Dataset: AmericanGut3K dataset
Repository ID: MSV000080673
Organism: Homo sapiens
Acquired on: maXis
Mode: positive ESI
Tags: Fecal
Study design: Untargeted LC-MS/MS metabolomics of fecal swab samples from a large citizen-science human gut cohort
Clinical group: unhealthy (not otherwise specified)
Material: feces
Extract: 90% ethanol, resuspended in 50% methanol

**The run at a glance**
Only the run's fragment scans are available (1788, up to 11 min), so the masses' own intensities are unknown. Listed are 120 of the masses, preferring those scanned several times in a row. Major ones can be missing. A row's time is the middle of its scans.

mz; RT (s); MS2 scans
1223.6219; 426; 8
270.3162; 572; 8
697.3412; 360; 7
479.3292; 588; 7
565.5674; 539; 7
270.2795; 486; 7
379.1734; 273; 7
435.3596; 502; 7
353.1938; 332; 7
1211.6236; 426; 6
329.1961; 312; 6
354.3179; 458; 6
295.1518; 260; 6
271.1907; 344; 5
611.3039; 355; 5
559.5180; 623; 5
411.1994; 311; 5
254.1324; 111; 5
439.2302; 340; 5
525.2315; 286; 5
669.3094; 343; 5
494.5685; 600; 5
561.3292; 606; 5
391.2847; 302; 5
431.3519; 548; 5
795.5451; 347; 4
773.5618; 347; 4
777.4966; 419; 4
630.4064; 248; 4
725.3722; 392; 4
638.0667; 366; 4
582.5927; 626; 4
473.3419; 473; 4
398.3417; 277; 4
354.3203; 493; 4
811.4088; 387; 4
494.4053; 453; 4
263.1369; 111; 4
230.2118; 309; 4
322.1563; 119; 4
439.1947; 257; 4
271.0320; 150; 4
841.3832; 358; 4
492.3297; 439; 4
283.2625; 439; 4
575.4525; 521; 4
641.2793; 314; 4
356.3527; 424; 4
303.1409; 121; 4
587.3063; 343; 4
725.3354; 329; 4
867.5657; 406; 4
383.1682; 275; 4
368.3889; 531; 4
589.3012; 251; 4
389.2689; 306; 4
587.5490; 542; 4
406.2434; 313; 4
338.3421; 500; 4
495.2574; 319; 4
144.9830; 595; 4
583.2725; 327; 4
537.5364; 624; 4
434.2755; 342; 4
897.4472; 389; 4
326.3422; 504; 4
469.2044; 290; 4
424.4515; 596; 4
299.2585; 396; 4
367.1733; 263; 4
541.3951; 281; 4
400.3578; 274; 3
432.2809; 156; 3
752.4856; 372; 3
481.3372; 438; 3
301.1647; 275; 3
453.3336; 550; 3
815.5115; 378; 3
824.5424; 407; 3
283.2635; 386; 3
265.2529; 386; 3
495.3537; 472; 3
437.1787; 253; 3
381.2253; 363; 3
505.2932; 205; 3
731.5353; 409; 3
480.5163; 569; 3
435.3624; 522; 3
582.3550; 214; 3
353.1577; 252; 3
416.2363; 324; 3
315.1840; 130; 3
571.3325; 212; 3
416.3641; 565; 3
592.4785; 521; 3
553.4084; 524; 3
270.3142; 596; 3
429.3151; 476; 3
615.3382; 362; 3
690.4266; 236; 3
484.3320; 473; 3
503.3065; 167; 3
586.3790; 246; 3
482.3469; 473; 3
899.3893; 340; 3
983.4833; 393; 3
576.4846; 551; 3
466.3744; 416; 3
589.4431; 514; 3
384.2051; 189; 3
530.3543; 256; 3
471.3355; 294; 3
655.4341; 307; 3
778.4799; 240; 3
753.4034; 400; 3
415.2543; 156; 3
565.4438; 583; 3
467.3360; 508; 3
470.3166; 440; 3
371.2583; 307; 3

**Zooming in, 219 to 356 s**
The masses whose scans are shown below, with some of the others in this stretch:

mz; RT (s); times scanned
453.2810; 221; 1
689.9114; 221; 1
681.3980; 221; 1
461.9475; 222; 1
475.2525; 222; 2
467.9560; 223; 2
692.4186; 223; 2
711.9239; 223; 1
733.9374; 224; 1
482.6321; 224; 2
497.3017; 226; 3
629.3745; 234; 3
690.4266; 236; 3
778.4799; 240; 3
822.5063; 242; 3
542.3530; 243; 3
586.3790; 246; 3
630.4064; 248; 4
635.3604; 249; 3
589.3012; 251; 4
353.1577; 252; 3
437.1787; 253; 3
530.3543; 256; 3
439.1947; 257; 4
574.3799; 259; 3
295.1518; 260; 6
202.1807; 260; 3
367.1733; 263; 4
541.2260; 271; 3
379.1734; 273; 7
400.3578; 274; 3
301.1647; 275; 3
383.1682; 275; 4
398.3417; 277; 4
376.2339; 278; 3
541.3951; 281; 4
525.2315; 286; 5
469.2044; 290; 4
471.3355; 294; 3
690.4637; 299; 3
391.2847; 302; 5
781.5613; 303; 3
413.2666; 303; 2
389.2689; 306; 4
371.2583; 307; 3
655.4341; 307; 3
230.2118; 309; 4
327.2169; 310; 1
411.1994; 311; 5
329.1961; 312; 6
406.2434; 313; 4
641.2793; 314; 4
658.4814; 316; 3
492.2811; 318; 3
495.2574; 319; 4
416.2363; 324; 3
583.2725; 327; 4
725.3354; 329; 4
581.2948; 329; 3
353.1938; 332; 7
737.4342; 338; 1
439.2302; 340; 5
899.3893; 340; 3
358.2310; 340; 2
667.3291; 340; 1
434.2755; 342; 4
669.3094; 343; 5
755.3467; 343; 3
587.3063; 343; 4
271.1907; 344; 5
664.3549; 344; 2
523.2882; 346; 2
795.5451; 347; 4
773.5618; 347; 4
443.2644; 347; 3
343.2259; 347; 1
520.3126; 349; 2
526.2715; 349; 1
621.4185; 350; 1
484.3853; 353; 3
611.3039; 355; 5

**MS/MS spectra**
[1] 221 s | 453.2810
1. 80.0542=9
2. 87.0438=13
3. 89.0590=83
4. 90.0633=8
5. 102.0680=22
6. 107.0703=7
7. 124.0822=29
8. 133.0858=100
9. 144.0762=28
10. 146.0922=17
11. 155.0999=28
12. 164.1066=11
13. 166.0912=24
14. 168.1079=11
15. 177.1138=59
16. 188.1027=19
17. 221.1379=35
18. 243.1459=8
Fragments with one fitting formula: 144.0762 C5H10N3O2+, 107.0703 C4H11O3+, 89.0590 C4H9O2+, 87.0438 C4H7O2+. No confident formula. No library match.

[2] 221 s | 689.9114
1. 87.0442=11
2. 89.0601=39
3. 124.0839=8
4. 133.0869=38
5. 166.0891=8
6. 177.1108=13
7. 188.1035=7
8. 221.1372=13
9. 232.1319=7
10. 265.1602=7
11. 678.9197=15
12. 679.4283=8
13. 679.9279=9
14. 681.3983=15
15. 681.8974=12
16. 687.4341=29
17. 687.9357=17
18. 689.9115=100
Fragments with one fitting formula: 89.0601 C4H9O2+, 87.0442 C4H7O2+. No confident formula. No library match.

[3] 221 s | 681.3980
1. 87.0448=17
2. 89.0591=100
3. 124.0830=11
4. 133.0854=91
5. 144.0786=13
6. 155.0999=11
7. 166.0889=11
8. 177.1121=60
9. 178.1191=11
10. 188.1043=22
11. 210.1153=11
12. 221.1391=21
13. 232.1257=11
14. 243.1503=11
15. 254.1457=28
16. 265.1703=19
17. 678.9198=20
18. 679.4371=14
Fragments with one fitting formula: 89.0591 C4H9O2+, 87.0448 C4H7O2+. No confident formula. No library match.

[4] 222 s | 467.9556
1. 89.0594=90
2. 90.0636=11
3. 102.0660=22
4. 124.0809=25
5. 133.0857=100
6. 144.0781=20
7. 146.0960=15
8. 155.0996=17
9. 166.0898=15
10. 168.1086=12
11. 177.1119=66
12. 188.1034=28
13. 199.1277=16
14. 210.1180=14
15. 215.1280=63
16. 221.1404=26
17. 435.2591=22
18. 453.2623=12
Fragments with one fitting formula: 146.0960 C10H12N+, 89.0594 C4H9O2+. No confident formula. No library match.

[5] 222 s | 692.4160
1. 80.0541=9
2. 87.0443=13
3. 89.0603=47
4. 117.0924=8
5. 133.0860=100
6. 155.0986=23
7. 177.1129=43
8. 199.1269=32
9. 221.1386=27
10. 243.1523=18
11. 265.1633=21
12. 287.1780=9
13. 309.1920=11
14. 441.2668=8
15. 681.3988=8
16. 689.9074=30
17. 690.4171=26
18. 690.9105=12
Ion formula probably C42H54N5O4+. A better scan would help confirm this.
Annotated peaks: 87.0443 = C4H7O2+; 287.1780 = C22H23+; 309.1920 = C15H25N4O3+; 441.2668 = C28H33N4O+

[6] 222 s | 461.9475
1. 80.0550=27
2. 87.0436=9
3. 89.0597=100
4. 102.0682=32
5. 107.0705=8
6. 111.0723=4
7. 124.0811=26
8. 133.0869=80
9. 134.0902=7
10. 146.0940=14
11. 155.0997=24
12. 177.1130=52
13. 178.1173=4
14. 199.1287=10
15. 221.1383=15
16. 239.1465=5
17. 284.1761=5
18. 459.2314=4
Fragments with one fitting formula: 107.0705 C4H11O3+, 89.0597 C4H9O2+, 87.0436 C4H7O2+. No confident formula. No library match.

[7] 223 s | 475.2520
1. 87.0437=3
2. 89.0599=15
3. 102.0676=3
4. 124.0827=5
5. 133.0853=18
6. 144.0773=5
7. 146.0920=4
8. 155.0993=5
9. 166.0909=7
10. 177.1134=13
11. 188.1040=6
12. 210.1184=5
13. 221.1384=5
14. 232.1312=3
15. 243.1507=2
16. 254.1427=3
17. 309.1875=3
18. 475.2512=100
Likely formula C21H40O10 ([M+Na]+, ion C21H40NaO10+). Another ion of the same compound would help confirm this.
Annotated peaks: 87.0437 = C4H7O2+; 89.0599 = C4H9O2+; 221.1384 = C10H21O5+; 475.2512 = C21H40NaO10+ precursor

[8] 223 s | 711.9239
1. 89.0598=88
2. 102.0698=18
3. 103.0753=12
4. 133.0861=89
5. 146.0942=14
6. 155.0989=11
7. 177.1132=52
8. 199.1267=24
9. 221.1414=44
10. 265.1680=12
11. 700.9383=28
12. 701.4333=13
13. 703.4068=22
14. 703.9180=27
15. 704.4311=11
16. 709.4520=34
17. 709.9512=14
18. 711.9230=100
Fragments with one fitting formula: 89.0598 C4H9O2+. No confident formula. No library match.

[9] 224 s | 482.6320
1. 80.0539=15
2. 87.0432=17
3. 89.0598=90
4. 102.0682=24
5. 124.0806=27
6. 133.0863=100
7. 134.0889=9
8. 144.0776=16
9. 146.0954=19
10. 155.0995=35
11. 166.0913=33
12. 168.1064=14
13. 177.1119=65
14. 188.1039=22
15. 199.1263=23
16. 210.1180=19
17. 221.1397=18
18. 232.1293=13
Fragments with one fitting formula: 89.0598 C4H9O2+, 87.0432 C4H7O2+. No confident formula. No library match.

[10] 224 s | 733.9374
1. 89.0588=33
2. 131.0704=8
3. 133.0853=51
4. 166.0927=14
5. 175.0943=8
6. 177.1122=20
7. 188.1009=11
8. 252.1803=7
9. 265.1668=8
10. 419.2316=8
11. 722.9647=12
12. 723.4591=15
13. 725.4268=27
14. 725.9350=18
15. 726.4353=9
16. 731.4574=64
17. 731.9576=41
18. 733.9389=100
Fragments with one fitting formula: 131.0704 C6H11O3+, 89.0588 C4H9O2+. No confident formula. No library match.

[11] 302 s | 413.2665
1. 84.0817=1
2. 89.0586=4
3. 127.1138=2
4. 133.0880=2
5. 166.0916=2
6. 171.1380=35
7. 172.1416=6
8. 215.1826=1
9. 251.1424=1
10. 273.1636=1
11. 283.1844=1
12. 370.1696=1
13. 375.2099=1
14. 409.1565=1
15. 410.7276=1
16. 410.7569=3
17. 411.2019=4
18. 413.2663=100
Composition C24H38NaO4+; not identified further. Likely class: Steroids and steroid derivatives. Another ion of the same compound would help confirm this.
Annotated peaks: 171.1380 = C10H19O2+; 413.2663 = C24H38NaO4+ precursor

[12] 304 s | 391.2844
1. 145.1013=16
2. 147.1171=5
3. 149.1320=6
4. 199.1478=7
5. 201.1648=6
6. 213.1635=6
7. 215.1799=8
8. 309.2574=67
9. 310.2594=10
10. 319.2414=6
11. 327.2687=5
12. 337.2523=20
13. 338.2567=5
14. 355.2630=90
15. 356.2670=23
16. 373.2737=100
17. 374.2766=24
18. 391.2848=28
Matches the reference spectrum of 12-Ketolithocholic acid. Formula C24H38O4, ion [M+H]+, structure CC(CCC(=O)O)C1CCC2C3CCC4CC(O)CCC4(C)C3CC(=O)C12C. Isomers are not excluded.
Annotated peaks: 145.1013 = C11H13+; 149.1320 = C11H17+; 199.1478 = C15H19+; 201.1648 = C15H21+; 213.1635 = C16H21+; 215.1799 = C16H23+; 309.2574 = C23H33+; 319.2414 = C24H31+; 327.2687 = C23H35O+; 337.2523 = C24H33O+; 355.2630 = C24H35O2+; 373.2737 = C24H37O3+; 391.2848 = C24H39O4+ precursor

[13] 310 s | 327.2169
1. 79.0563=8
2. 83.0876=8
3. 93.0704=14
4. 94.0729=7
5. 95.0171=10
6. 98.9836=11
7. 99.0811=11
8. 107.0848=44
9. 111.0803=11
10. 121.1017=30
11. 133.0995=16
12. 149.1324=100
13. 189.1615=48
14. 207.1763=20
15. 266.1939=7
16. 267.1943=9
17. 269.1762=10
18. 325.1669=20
Likely formula C18H30O5 ([M+H]+, ion C18H31O5+).
Annotated peaks: 93.0704 = C7H9+; 99.0811 = C6H11O+; 107.0848 = C8H11+; 111.0803 = C7H11O+; 121.1017 = C9H13+; 149.1324 = C11H17+; 267.1943 = C16H27O3+; 269.1762 = C15H25O4+

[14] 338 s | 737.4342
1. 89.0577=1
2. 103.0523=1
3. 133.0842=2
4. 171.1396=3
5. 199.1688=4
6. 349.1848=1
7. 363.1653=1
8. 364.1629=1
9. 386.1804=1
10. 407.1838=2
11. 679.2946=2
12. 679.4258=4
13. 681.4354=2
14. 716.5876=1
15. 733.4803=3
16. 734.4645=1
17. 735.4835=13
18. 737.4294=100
Ion formula probably C34H66NaO15+. Another ion of the same compound would help confirm this.

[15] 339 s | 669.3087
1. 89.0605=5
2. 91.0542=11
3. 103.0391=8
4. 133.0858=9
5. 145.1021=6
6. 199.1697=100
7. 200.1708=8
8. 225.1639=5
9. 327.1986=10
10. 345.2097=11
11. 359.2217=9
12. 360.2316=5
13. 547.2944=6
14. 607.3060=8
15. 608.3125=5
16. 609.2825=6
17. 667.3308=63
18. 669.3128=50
Ion formula probably C31H50NaO14+. A better scan would help confirm this.
Annotated peaks: 89.0605 = C4H9O2+; 91.0542 = C7H7+; 103.0391 = C4H7O3+; 199.1697 = C12H23O2+; 225.1639 = C17H21+; 359.2217 = C22H31O4+; 547.2944 = C23H47O14+; 607.3060 = C30H48NaO11+; 669.3128 = C31H50NaO14+ precursor

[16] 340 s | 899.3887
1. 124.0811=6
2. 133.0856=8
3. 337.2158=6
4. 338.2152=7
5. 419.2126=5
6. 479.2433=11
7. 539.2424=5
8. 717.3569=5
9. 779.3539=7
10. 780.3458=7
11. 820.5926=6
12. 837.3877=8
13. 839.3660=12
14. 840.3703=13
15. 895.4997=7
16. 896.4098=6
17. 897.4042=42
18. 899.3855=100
Ion formula probably C41H64NaO20+. A better scan would help confirm this.

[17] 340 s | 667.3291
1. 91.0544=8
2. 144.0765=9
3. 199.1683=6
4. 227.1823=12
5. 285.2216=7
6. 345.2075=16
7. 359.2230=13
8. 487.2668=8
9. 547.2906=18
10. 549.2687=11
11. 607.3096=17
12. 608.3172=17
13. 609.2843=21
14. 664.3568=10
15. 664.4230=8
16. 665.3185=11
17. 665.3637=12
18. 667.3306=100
Ion formula probably C32H52NaO13+.
Annotated peaks: 91.0544 = C7H7+; 199.1683 = C12H23O2+; 285.2216 = C20H29O+; 345.2075 = C21H29O4+; 359.2230 = C22H31O4+; 487.2668 = C26H40NaO7+; 609.2843 = C29H46NaO12+; 667.3306 = C32H52NaO13+ precursor

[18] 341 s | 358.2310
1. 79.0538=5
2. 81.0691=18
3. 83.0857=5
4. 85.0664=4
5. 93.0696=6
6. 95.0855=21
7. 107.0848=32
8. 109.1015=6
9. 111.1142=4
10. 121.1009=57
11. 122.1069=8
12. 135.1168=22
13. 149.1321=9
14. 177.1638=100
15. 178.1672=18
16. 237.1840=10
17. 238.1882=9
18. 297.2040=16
Fragments with one fitting formula: 149.1321 C11H17+, 135.1168 C10H15+, 121.1009 C9H13+, 109.1015 C8H13+, 107.0848 C8H11+, 95.0855 C7H11+, 93.0696 C7H9+, 81.0691 C6H9+, 79.0538 C6H7+. No confident formula. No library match.

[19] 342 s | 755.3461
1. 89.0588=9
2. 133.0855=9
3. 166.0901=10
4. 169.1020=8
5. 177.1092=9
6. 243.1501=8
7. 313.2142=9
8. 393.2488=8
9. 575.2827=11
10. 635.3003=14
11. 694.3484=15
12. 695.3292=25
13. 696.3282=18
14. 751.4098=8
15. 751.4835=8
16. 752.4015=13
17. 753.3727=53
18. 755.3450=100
Ion formula probably C35H56NaO16+. Another ion of the same compound would help confirm this.
Annotated peaks: 89.0588 = C4H9O2+; 169.1020 = C13H13+; 393.2488 = C19H37O8+; 575.2827 = C29H44NaO10+; 635.3003 = C31H48NaO12+; 694.3484 = C34H55NaO13+•; 695.3292 = C35H51O14+; 696.3282 = C33H53NaO14+•; 755.3450 = C35H56NaO16+ precursor

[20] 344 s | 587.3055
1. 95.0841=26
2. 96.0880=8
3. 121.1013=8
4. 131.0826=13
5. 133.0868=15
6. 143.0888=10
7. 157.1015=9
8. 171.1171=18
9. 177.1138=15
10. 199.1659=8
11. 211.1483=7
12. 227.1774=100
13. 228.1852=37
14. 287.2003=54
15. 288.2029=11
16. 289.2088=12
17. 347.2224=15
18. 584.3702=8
Ion formula probably C29H47O12+. A better scan would help confirm this.

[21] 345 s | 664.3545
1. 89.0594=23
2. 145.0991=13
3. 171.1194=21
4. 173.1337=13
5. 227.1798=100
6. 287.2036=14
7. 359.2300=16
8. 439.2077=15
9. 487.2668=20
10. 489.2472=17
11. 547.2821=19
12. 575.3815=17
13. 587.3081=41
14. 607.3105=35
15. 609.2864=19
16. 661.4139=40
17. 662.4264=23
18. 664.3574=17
Ion formula probably C31H54NO14+. Another ion of the same compound would help confirm this.

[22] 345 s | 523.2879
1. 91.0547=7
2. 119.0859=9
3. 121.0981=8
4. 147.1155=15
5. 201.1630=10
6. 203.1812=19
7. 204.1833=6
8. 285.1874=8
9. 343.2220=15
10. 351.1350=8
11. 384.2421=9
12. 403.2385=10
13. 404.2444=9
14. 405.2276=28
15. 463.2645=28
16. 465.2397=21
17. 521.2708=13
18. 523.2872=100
Ion formula probably C26H44NaO9+.

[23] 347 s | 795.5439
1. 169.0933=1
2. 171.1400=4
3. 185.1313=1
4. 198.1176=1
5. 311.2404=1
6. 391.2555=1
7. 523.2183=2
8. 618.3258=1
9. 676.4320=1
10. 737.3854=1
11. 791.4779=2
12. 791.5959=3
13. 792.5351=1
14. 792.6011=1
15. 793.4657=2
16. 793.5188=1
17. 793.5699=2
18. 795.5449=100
Ion formula probably C39H80NaO14+. Another ion of the same compound would help confirm this.

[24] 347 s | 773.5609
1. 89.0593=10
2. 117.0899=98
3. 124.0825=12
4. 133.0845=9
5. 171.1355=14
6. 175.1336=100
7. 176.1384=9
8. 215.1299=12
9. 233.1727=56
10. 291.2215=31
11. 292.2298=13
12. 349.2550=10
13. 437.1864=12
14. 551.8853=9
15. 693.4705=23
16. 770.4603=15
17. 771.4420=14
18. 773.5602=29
Likely formula C39H80O14 ([M+H]+, ion C39H81O14+). A better scan would help confirm this.
Chance of each structure for C39H80O14 [M+H]+: CC(O)COC(C)COC(C)COC(C)COC(C)COC(C)COC(C)COC(C)COC(C)COC(C)COC(C)COC(C)COC(C)CO, p=33%; not listed, p=67%
Annotated peaks: 89.0593 = C4H9O2+; 117.0899 = C6H13O2+; 175.1336 = C9H19O3+; 437.1864 = C15H33O14+; 773.5602 = C39H81O14+ precursor

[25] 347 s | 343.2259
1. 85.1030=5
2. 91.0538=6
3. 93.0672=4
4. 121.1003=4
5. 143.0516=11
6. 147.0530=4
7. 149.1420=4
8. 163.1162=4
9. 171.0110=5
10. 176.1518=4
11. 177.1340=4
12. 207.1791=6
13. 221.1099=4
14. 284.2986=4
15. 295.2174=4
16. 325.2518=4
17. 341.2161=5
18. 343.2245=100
Ion formula probably C20H32NaO3+. A better scan would help confirm this.

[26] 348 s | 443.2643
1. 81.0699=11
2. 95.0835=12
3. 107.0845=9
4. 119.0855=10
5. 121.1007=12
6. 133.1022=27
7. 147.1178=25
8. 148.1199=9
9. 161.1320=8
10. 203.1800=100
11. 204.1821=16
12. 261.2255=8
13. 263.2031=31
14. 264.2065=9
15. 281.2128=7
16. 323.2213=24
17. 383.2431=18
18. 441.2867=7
Likely formula C23H38O8 ([M+H]+, ion C23H39O8+).
Annotated peaks: 81.0699 = C6H9+; 107.0845 = C8H11+; 119.0855 = C9H11+; 121.1007 = C9H13+; 161.1320 = C12H17+; 203.1800 = C15H23+; 323.2213 = C19H31O4+; 383.2431 = C21H35O6+

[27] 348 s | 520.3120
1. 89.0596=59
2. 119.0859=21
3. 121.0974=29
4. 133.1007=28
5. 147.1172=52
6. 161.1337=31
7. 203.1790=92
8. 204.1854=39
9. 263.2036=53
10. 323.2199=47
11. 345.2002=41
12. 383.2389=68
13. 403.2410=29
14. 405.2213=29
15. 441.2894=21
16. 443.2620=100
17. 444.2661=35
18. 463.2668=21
Composition C25H46NO10+; not identified further. A better scan would help confirm this.

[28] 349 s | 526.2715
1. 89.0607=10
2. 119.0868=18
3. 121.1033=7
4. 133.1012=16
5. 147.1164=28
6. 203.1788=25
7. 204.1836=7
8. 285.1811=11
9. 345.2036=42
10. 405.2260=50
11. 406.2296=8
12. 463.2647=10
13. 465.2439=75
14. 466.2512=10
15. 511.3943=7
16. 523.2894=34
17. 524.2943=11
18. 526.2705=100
Precursor loses C2H4O2 to 466.2512. Fragments with one fitting formula: 147.1164 C11H15+. No confident formula. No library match.

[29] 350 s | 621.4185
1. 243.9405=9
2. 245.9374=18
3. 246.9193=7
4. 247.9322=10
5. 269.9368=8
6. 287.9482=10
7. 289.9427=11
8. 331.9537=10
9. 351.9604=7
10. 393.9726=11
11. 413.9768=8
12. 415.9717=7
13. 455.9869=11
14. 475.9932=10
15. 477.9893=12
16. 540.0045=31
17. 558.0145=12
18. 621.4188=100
Ion formula probably C30H62NaO11+. Another ion of the same compound would help confirm this. Some main peaks are unassigned, so the spectrum may be mixed.

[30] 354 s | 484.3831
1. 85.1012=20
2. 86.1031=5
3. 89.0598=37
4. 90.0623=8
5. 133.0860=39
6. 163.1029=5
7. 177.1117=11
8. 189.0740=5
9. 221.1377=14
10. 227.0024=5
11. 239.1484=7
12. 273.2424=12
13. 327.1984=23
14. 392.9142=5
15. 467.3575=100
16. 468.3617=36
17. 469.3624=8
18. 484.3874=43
Tentatively CCCCCCCCCCOCCOCCOCCOCCOCCOCCOCCO or a related isomer (C24H50O8, [M+NH4]+).
Annotated peaks: 85.1012 = C6H13+; 89.0598 = C4H9O2+; 221.1377 = C10H21O5+; 239.1484 = C10H23O6+; 467.3575 = C24H51O8+; 484.3874 = C24H54NO8+ precursor

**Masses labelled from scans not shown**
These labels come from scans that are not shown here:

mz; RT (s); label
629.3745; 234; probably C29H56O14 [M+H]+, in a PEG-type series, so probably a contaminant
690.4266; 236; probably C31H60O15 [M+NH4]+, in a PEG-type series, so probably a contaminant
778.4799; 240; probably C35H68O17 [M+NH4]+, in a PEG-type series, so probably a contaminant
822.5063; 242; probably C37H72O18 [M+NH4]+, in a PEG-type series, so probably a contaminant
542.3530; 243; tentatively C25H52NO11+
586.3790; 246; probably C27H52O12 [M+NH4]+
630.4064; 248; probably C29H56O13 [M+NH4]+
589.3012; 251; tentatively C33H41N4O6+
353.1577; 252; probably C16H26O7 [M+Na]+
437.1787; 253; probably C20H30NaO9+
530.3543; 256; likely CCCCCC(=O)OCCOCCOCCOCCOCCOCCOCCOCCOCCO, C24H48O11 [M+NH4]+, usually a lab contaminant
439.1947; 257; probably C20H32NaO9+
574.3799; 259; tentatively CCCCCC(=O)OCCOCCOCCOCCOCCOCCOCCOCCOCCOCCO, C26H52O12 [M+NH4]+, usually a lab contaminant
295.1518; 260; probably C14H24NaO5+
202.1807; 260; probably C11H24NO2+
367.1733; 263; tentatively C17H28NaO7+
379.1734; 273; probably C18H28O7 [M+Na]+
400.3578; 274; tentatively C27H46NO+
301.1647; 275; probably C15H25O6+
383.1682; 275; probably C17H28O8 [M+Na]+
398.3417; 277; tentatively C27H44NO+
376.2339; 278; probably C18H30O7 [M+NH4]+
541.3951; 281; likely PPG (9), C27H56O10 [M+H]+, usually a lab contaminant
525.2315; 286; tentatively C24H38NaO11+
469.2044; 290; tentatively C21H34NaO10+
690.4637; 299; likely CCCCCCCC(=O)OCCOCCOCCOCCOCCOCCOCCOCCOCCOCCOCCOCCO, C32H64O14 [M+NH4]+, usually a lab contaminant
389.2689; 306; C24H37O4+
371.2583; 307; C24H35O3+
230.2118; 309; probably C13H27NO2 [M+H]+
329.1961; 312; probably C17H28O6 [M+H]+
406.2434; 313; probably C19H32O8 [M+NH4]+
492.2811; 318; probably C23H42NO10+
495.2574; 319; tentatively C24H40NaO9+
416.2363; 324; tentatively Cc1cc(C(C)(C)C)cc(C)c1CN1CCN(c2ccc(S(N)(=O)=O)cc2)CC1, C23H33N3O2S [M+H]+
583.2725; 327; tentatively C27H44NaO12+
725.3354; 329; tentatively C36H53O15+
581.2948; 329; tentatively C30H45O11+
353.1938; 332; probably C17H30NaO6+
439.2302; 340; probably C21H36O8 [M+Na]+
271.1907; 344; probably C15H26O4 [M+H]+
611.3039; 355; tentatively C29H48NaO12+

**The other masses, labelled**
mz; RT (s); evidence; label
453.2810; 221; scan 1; not assigned
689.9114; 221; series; likely an ethoxylated polymer, in a series 44.026 Da apart in neutral mass
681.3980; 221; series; likely an ethoxylated polymer, in a series 44.026 Da apart in neutral mass
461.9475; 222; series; likely an ethoxylated polymer, in a series 44.026 Da apart in neutral mass
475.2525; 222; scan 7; probably C21H40O10 [M+Na]+
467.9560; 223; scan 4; not assigned
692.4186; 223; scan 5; tentatively C42H54N5O4+
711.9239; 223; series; likely an ethoxylated polymer, in a series 44.026 Da apart in neutral mass
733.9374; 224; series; likely an ethoxylated polymer, in a series 44.026 Da apart in neutral mass
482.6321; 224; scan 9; not assigned
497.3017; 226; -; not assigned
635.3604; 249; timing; probably [M+Na]+ of the molecule that gives 630.4064 (C29H56O13)
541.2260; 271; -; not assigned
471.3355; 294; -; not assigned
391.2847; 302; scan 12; putatively 12-Ketolithocholic acid, C24H38O4 [M+H]+
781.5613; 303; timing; probably [2M+H]+ of the molecule that gives 391.2847 (putatively 12-Ketolithocholic acid)
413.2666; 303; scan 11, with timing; probably [M+Na]+ of the molecule that gives 391.2847 (putatively 12-Ketolithocholic acid)
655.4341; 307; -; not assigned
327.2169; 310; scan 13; probably C18H30O5 [M+H]+
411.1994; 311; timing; probably [M+Na]+ of the molecule that gives 406.2434 (C19H32O8)
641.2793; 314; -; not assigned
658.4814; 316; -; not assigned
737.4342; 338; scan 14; tentatively C34H66NaO15+
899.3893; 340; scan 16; tentatively C41H64NaO20+
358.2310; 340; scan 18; not assigned
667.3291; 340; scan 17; tentatively C32H52NaO13+
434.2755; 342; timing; probably [M+NH4]+ of the molecule that gives 439.2302 (C21H36O8)
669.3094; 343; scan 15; tentatively C31H50NaO14+
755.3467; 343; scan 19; tentatively C35H56NaO16+
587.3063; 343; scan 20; tentatively C29H47O12+
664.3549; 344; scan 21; tentatively C31H54NO14+
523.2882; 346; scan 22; tentatively C26H44NaO9+
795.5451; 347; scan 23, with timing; probably [M+Na]+ of the molecule that gives 773.5618 (C39H80O14)
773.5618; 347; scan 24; probably C39H80O14 [M+H]+
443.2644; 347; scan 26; probably C23H38O8 [M+H]+
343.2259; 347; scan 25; tentatively C20H32NaO3+
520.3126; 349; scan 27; probably C25H46NO10+
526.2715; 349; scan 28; not assigned
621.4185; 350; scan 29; tentatively C30H62NaO11+ (the spectrum may be mixed)
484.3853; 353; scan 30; tentatively CCCCCCCCCCOCCOCCOCCOCCOCCOCCOCCO or an isomer, C24H50O8 [M+NH4]+, usually a lab contaminant

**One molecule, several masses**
- At 248 s, 2 masses probably come from one molecule, C29H56O13: 630.4064 [M+NH4]+ and 635.3604 [M+Na]+.
- At 302 s, 3 masses probably come from one molecule, putatively 12-Ketolithocholic acid (C24H38O4): 391.2847 [M+H]+, 413.2666 [M+Na]+ and 781.5613 [2M+H]+.
- At 313 s, 2 masses probably come from one molecule, C19H32O8: 406.2434 [M+NH4]+ and 411.1994 [M+Na]+.
- At 340 s, 2 masses probably come from one molecule, C21H36O8: 439.2302 [M+Na]+ and 434.2755 [M+NH4]+.
- At 347 s, 2 masses probably come from one molecule, C39H80O14: 773.5618 [M+H]+ and 795.5451 [M+Na]+.